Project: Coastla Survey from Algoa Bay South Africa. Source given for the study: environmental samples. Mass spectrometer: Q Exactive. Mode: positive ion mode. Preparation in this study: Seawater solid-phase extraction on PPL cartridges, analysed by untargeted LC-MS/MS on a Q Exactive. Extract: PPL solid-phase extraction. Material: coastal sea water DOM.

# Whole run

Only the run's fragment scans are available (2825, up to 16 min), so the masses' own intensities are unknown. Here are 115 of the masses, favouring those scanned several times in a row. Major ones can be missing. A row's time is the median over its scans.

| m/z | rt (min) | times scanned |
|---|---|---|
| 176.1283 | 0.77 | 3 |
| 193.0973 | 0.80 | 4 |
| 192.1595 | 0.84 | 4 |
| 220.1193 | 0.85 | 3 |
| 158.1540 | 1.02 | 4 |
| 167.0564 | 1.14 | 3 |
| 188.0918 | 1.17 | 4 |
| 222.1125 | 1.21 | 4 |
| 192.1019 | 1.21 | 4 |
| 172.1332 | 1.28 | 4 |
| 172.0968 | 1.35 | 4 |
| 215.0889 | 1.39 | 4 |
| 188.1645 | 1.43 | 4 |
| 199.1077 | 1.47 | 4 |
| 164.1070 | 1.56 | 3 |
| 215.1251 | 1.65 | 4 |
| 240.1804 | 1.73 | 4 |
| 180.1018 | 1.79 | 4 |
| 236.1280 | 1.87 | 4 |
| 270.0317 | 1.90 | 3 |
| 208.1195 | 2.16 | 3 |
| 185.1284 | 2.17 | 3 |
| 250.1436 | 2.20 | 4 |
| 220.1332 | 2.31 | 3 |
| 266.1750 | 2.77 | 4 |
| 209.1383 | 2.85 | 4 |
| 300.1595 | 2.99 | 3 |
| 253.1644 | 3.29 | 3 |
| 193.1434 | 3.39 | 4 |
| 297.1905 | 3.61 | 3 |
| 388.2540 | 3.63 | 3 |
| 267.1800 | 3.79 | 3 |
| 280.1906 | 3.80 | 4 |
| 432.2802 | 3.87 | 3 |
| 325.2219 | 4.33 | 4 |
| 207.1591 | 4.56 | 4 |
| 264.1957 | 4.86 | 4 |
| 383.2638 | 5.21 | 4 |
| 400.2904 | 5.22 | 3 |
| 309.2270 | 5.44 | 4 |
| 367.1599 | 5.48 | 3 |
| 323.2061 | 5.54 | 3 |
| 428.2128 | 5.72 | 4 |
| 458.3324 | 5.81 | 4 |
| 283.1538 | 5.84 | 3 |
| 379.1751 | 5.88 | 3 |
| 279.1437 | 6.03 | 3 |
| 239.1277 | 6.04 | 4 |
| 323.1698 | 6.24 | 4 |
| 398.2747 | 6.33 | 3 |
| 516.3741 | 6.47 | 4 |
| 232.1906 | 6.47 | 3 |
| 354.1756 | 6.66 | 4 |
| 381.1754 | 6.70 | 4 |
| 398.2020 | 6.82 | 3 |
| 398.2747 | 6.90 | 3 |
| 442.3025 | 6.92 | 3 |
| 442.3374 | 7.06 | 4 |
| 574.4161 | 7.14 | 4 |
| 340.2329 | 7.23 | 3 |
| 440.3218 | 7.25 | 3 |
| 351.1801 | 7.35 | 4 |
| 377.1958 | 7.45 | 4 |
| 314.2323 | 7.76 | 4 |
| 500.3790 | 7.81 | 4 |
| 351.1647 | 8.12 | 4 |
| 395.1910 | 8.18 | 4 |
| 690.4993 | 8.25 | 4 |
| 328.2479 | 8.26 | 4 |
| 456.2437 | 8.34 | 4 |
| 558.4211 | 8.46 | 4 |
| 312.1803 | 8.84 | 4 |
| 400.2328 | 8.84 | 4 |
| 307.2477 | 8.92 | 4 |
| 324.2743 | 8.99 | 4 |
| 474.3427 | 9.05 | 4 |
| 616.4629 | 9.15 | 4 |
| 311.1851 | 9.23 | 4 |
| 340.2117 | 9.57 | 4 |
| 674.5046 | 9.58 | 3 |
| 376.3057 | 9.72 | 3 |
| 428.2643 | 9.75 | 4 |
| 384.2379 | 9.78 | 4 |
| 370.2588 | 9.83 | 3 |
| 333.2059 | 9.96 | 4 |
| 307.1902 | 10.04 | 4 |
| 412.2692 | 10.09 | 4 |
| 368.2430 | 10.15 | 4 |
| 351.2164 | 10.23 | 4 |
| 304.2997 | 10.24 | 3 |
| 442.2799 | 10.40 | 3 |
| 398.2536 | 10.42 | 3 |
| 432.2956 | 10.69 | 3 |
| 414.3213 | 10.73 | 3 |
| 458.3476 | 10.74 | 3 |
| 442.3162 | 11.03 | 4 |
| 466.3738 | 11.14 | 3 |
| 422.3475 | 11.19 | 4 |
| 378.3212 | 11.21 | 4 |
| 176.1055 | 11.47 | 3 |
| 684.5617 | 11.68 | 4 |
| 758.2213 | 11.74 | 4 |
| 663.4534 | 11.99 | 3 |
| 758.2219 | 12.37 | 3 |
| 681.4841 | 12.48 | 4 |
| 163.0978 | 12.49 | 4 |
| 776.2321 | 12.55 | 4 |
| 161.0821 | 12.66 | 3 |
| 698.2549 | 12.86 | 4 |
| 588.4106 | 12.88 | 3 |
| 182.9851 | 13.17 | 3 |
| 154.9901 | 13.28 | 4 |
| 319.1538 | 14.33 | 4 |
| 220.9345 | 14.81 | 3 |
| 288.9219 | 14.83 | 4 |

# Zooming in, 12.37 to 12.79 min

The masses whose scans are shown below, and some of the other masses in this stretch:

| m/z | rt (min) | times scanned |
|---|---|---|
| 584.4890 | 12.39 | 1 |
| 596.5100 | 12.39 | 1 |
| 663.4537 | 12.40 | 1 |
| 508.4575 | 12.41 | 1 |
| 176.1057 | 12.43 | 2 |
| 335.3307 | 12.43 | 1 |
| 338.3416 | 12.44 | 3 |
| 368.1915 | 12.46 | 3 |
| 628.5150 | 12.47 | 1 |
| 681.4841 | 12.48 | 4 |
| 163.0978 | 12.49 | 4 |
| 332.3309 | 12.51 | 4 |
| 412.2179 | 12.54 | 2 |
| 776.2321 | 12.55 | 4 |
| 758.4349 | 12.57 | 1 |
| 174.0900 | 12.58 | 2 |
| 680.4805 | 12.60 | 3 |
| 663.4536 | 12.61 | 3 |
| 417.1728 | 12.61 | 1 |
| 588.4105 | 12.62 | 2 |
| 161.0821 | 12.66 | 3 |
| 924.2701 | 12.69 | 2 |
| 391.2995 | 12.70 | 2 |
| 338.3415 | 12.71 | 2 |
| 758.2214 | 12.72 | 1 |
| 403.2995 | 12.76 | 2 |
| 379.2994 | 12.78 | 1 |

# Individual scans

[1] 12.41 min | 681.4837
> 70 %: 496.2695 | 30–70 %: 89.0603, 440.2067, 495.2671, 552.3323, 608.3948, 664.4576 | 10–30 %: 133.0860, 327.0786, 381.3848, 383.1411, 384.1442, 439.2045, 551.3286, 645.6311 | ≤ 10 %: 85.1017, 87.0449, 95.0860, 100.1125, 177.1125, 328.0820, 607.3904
Ion formula C42H67NO4P+; adduct and structure open. What was isolated is the M+1 isotope of that ion.

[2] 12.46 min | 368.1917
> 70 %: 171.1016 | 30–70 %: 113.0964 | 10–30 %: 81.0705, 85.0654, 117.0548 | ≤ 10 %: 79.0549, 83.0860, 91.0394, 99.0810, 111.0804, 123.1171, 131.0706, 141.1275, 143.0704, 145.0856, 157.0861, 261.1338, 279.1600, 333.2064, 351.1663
C15H30NO9+; most likely C15H26O9 as [M+NH4]+. No structure assigned. (p = 0.88).
Candidates for C15H26O9 [M+NH4]+, with the chance of each:
2,2-bis(ethoxycarbonyloxymethyl)butyl ethyl carbonate, CCOC(=O)OCC(CC)(COC(=O)OCC)COC(=O)OCC 0.14
other 0.86
Annotated peaks:
81.0705: C6H9+
85.0654: C5H9O+
99.0810: C6H11O+
113.0964: C7H13O+
117.0548: C5H9O3+
123.1171: C9H15+
141.1275: C9H17O+
143.0704: C7H11O3+
157.0861: C8H13O3+
171.1016: C9H15O3+ (C6H15NO6 lost)

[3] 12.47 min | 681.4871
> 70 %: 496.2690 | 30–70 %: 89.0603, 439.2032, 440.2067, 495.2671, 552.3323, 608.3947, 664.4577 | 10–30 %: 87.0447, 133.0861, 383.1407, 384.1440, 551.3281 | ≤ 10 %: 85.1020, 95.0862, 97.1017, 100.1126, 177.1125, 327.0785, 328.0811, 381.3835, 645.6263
By mass alone: 97.1017 C7H13+.

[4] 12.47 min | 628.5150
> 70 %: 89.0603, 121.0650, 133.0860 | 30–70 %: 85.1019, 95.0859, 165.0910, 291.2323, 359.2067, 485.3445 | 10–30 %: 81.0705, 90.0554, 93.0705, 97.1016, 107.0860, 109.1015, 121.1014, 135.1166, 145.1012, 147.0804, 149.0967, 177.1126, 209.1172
[M+NH4]+ of C36H66O7; a weak lead is CCCCCCCCCCCCCCCCCCc1ccc(OCCOCCOCCOCCOCCOCCO)cc1 or something close to it. (p = 0.51).
Candidates for C36H66O7 [M+NH4]+, with the chance of each:
CCCCCCCCCCCCCCCCCCc1ccc(OCCOCCOCCOCCOCCOCCO)cc1 0.32
other 0.68
Annotated peaks:
81.0705: C6H9+
85.1019: C6H13+
93.0705: C7H9+
95.0859: C7H11+
97.1016: C7H13+
107.0860: C8H11+
109.1015: C8H13+
121.0650: C8H9O+
135.1166: C10H15+
145.1012: C11H13+
147.0804: C10H11O+
149.0967: C10H13O+
165.0910: C10H13O2+
209.1172: C12H17O3+
291.2323: C19H31O2+
359.2067: C18H31O7+

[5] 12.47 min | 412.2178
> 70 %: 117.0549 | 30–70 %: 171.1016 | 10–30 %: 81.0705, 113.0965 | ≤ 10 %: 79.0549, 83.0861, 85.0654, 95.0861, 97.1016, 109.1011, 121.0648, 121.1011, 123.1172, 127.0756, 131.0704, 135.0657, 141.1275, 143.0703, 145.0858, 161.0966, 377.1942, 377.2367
C17H34NO10+; most likely C17H30O10 as [M+NH4]+. No structure assigned. (p = 0.87).
Annotated peaks:
81.0705: C6H9+
113.0965: C7H13O+
117.0549: C5H9O3+
145.0858: C7H13O3+
171.1016: C9H15O3+

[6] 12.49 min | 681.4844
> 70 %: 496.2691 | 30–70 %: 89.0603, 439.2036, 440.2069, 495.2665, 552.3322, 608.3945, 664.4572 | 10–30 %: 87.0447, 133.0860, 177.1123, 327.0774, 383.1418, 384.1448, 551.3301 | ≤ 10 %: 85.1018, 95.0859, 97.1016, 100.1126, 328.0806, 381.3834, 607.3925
Ion formula probably C42H67NO4P+. What was isolated is the M+1 isotope of that ion.

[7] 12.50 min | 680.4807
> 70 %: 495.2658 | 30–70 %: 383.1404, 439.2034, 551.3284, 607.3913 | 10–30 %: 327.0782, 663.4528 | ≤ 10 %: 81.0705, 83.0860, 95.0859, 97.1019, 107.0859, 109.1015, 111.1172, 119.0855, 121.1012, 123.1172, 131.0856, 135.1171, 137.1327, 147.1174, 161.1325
Likely Tris(2,4-di-tert-butylphenyl)phosphate, CC(C)(C)c1ccc(OP(=O)(Oc2ccc(C(C)(C)C)cc2C(C)(C)C)Oc2ccc(C(C)(C)C)cc2C(C)(C)C)c(C(C)(C)C)c1 (C42H63O4P, [M+NH4]+). (p = 0.83). Likely class: Organic phosphoric acids and derivatives.
Candidates for C42H63O4P [M+NH4]+, with the chance of each:
Tris(2,4-di-tert-butylphenyl)phosphate, CC(C)(C)c1ccc(OP(=O)(Oc2ccc(C(C)(C)C)cc2C(C)(C)C)Oc2ccc(C(C)(C)C)cc2C(C)(C)C)c(C(C)(C)C)c1 0.83
other 0.17
Annotated peaks:
327.0782: C18H16O4P+
383.1404: C22H24O4P+
439.2034: C26H32O4P+
495.2658: C30H40O4P+ (C12H27N lost)
551.3284: C34H48O4P+ (C8H19N lost)
607.3913: C38H56O4P+ (C4H11N lost)
663.4528: C42H64O4P+ (NH3 lost)

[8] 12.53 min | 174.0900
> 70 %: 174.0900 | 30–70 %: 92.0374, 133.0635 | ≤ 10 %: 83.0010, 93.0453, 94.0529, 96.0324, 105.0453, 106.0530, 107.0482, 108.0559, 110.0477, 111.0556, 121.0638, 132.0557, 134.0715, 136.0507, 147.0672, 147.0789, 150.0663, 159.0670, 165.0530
Losses from the precursor: HCN to 147.0789. By mass alone: 134.0715 C7H8N3+, 132.0557 C7H6N3+.

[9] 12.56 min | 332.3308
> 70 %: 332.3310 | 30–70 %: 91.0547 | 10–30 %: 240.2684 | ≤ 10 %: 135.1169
[M]+ of C23H42N; a weak lead is Benzyl-dimethyl-tetradecylammonium, CCCCCCCCCCCCCC[N+](C)(C)Cc1ccccc1 or something close to it. (p = 0.65). Likely class: Benzene and substituted derivatives.
Candidates for C23H42N [M]+, with the chance of each:
Benzyl-dimethyl-tetradecylammonium, CCCCCCCCCCCCCC[N+](C)(C)Cc1ccccc1 0.32
other 0.68
Annotated peaks:
91.0547: C7H7+
240.2684: C16H34N+ (C7H8 lost)
332.3310: C23H42N+ precursor

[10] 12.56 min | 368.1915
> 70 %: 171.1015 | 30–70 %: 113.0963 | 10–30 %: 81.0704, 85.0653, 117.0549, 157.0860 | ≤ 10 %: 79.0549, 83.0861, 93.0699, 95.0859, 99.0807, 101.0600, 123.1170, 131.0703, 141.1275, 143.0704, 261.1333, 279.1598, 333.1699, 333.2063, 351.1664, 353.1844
C15H30NO9+; most likely C15H26O9 as [M+NH4]+. No structure assigned. (p = 0.88).
Candidates for C15H26O9 [M+NH4]+, with the chance of each:
2,2-bis(ethoxycarbonyloxymethyl)butyl ethyl carbonate, CCOC(=O)OCC(CC)(COC(=O)OCC)COC(=O)OCC 0.14
other 0.86
Annotated peaks:
79.0549: C6H7+
81.0704: C6H9+
85.0653: C5H9O+
113.0963: C7H13O+
117.0549: C5H9O3+
141.1275: C9H17O+
143.0704: C7H11O3+
157.0860: C8H13O3+
171.1015: C9H15O3+ (C6H15NO6 lost)

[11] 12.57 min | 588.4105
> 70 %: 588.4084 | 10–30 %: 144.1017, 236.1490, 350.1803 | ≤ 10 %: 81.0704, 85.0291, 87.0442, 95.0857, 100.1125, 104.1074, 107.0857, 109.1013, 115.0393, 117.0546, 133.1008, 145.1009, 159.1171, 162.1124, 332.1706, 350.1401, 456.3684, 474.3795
Ion formula probably C31H58NO9+. (p = 0.84).
Annotated peaks:
81.0704: C6H9+
85.0291: C4H5O2+
87.0442: C4H7O2+
95.0857: C7H11+
100.1125: C6H14N+
104.1074: C5H14NO+
107.0857: C8H11+
109.1013: C8H13+
115.0393: C5H7O3+
117.0546: C5H9O3+
144.1017: C7H14NO2+
145.1009: C11H13+
159.1171: C12H15+
162.1124: C7H16NO3+
236.1490: C10H22NO5+
332.1706: C15H26NO7+
350.1803: C15H28NO8+
456.3684: C26H50NO5+ (C5H8O4 lost)
474.3795: C26H52NO6+ (C5H6O3 lost)
588.4084: C31H58NO9+ precursor

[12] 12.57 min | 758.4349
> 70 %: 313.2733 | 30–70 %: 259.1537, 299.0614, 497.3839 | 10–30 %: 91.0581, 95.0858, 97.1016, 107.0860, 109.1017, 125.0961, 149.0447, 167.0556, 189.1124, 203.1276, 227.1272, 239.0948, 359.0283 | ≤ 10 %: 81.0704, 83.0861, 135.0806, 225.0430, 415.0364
C35H68NO14S+; most likely C35H64O14S as [M+NH4]+. No structure assigned. (p = 0.85). Likely class: Glycerolipids.
Annotated peaks:
81.0704: C6H9+
83.0861: C6H11+
91.0581: C4H11S+
95.0858: C7H11+
97.1016: C7H13+
107.0860: C8H11+
109.1017: C8H13+
125.0961: C8H13O+
149.0447: C5H9O5+
167.0556: C5H11O6+
189.1124: C9H17O4+
203.1276: C10H19O4+
225.0430: C7H13O6S+
227.1272: C12H19O4+
239.0948: C9H19O5S+
259.1537: C13H23O5+
299.0614: C9H15O11+
313.2733: C19H37O3+
359.0283: C10H15O12S+
497.3839: C29H53O6+

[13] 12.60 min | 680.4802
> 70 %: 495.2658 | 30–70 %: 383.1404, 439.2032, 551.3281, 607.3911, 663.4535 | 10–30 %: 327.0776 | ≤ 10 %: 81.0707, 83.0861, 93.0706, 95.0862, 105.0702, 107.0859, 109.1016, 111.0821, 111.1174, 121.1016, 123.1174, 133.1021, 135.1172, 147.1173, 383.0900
Likely Tris(2,4-di-tert-butylphenyl)phosphate, CC(C)(C)c1ccc(OP(=O)(Oc2ccc(C(C)(C)C)cc2C(C)(C)C)Oc2ccc(C(C)(C)C)cc2C(C)(C)C)c(C(C)(C)C)c1 (C42H63O4P, [M+NH4]+). (p = 0.83). Likely class: Organic phosphoric acids and derivatives.
Candidates for C42H63O4P [M+NH4]+, with the chance of each:
Tris(2,4-di-tert-butylphenyl)phosphate, CC(C)(C)c1ccc(OP(=O)(Oc2ccc(C(C)(C)C)cc2C(C)(C)C)Oc2ccc(C(C)(C)C)cc2C(C)(C)C)c(C(C)(C)C)c1 0.83
other 0.17
Annotated peaks:
327.0776: C18H16O4P+
383.1404: C22H24O4P+
439.2032: C26H32O4P+
495.2658: C30H40O4P+ (C12H27N lost)
551.3281: C34H48O4P+ (C8H19N lost)
607.3911: C38H56O4P+ (C4H11N lost)
663.4535: C42H64O4P+ (NH3 lost)

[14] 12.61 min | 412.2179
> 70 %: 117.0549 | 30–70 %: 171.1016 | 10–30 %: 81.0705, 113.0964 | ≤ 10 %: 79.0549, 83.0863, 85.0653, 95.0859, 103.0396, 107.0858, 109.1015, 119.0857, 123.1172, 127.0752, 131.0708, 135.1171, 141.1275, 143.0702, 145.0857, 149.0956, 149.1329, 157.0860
C17H34NO10+; most likely C17H30O10 as [M+NH4]+. No structure assigned. (p = 0.86).
Annotated peaks:
81.0705: C6H9+
85.0653: C5H9O+
113.0964: C7H13O+
117.0549: C5H9O3+
145.0857: C7H13O3+
171.1016: C9H15O3+

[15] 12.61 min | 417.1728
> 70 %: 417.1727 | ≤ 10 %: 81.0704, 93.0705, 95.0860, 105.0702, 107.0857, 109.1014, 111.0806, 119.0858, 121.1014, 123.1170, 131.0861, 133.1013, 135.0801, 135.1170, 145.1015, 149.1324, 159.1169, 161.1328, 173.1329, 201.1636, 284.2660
C17H30NaO10+; most likely C17H30O10 as [M+Na]+. No structure assigned. Another ion of the same compound would help confirm this. (p = 0.82).
Annotated peaks:
81.0704: C6H9+
93.0705: C7H9+
95.0860: C7H11+
105.0702: C8H9+
107.0857: C8H11+
109.1014: C8H13+
111.0806: C7H11O+
119.0858: C9H11+
123.1170: C9H15+
131.0861: C10H11+
135.1170: C10H15+
145.1015: C11H13+
149.1324: C11H17+
159.1169: C12H15+
161.1328: C12H17+
173.1329: C13H17+
201.1636: C15H21+
417.1727: C17H30NaO10+ precursor

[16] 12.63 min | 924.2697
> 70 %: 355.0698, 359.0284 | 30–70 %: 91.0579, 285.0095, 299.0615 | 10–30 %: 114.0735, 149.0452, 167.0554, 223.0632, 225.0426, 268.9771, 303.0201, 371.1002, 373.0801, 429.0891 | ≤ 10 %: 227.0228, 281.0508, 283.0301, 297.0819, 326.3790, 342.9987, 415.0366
Reads as siloxane background ion. (p = 0.95)

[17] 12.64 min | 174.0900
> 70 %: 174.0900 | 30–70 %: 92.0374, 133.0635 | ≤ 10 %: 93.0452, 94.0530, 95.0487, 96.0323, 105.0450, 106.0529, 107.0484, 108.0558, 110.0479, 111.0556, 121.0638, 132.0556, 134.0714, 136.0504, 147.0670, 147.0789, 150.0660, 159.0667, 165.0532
Losses from the precursor: HCN to 147.0789. By mass alone: 132.0556 C7H6N3+.

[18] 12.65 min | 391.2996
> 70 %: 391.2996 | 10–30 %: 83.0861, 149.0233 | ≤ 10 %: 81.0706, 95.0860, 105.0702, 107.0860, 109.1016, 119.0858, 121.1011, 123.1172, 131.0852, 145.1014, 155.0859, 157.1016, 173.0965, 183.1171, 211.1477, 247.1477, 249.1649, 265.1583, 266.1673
By mass alone: 157.1016 C12H13+, 155.0859 C12H11+, 145.1014 C11H13+, 131.0852 C10H11+, 123.1172 C9H15+, 119.0858 C9H11+, 109.1016 C8H13+, 107.0860 C8H11+, 105.0702 C8H9+, 95.0860 C7H11+.

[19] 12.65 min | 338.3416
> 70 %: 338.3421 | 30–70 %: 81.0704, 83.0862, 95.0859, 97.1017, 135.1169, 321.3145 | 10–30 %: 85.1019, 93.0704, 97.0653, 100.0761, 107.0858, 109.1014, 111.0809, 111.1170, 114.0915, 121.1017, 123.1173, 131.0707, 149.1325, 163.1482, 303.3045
C22H44NO+; most likely C22H43NO as [M+H]+. No structure assigned. (p = 0.96). Likely class: Fatty Acyls.
Annotated peaks:
81.0704: C6H9+
83.0862: C6H11+
85.1019: C6H13+
93.0704: C7H9+
95.0859: C7H11+
97.0653: C6H9O+
97.1017: C7H13+
100.0761: C5H10NO+
107.0858: C8H11+
109.1014: C8H13+
111.0809: C7H11O+
111.1170: C8H15+
114.0915: C6H12NO+
123.1173: C9H15+
135.1169: C10H15+
149.1325: C11H17+
163.1482: C12H19+
303.3045: C22H39+ (H2O + NH3 lost)
321.3145: C22H41O+ (NH3 lost)
338.3421: C22H44NO+ precursor

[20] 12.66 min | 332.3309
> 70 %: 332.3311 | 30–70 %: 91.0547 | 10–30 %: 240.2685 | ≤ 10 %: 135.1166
[M]+ of C23H42N; a weak lead is Benzyl-dimethyl-tetradecylammonium, CCCCCCCCCCCCCC[N+](C)(C)Cc1ccccc1 or something close to it. (p = 0.64). Likely class: Benzene and substituted derivatives.
Candidates for C23H42N [M]+, with the chance of each:
Benzyl-dimethyl-tetradecylammonium, CCCCCCCCCCCCCC[N+](C)(C)Cc1ccccc1 0.46
other 0.54
Annotated peaks:
91.0547: C7H7+
240.2685: C16H34N+ (C7H8 lost)
332.3311: C23H42N+ precursor

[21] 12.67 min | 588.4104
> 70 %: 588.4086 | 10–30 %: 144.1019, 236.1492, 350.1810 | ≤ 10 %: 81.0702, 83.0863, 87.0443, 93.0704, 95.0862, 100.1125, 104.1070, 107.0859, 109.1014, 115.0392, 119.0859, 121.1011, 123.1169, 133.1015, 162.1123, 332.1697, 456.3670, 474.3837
Ion formula probably C31H58NO9+. (p = 0.84).
Annotated peaks:
81.0702: C6H9+
83.0863: C6H11+
87.0443: C4H7O2+
93.0704: C7H9+
95.0862: C7H11+
100.1125: C6H14N+
104.1070: C5H14NO+
107.0859: C8H11+
109.1014: C8H13+
115.0392: C5H7O3+
119.0859: C9H11+
123.1169: C9H15+
144.1019: C7H14NO2+
162.1123: C7H16NO3+
236.1492: C10H22NO5+
332.1697: C15H26NO7+
350.1810: C15H28NO8+
588.4086: C31H58NO9+ precursor

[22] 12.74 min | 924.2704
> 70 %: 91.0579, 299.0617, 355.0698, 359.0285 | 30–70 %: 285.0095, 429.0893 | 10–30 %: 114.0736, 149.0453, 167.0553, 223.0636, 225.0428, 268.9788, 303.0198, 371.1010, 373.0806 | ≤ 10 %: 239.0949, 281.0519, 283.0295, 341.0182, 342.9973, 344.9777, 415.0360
Reads as siloxane background ion. (p = 0.95)

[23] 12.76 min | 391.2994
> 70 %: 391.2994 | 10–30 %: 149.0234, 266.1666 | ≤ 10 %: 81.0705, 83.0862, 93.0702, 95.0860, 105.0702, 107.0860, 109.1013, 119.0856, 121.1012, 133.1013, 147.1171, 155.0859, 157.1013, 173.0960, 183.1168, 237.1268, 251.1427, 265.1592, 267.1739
By mass alone: 157.1013 C12H13+, 155.0859 C12H11+, 147.1171 C11H15+, 119.0856 C9H11+, 109.1013 C8H13+, 107.0860 C8H11+, 105.0702 C8H9+, 95.0860 C7H11+, 93.0702 C7H9+.

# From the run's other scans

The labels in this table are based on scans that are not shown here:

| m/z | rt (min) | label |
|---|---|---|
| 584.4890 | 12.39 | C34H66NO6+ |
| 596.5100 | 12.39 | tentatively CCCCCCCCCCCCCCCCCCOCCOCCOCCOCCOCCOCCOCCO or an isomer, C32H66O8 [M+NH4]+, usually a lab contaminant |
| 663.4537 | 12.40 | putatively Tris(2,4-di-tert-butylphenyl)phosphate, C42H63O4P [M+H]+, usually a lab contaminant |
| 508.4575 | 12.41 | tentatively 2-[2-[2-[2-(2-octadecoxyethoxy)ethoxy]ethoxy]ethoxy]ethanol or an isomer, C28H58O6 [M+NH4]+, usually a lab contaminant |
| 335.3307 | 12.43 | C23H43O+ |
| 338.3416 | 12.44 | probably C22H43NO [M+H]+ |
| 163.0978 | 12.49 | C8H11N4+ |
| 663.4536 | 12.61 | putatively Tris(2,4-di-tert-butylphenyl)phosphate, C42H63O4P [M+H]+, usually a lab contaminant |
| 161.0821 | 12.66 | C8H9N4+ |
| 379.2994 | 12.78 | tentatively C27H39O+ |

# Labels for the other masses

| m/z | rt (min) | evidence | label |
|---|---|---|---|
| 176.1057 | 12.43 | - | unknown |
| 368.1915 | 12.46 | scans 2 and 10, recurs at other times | probably C15H26O9 [M+NH4]+ (perhaps background, or a peak's tail) |
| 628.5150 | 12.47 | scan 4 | tentatively CCCCCCCCCCCCCCCCCCc1ccc(OCCOCCOCCOCCOCCOCCO)cc1 or an isomer, C36H66O7 [M+NH4]+, usually a lab contaminant |
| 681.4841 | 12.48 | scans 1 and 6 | perhaps an isotope peak of C42H67NO4P+ |
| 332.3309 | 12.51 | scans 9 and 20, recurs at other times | tentatively Benzyl-dimethyl-tetradecylammonium or an isomer, C23H42N [M]+, usually a lab contaminant (perhaps background, or a peak's tail) |
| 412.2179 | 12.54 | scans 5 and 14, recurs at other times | probably C17H30O10 [M+NH4]+ (perhaps background, or a peak's tail) |
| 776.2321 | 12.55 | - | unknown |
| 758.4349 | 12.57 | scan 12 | probably C35H64O14S [M+NH4]+ |
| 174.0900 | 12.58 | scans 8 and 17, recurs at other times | unknown (perhaps background, or a peak's tail) |
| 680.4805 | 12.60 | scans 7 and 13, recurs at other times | likely Tris(2,4-di-tert-butylphenyl)phosphate, C42H63O4P [M+NH4]+, usually a lab contaminant (perhaps background, or a peak's tail) |
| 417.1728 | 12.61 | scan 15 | probably C17H30O10 [M+Na]+ |
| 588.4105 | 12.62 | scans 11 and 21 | tentatively C31H58NO9+ |
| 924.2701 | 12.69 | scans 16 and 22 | probably a siloxane background ion |
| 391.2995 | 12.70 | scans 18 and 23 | unknown |
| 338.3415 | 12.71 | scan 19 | probably C22H43NO [M+H]+ |
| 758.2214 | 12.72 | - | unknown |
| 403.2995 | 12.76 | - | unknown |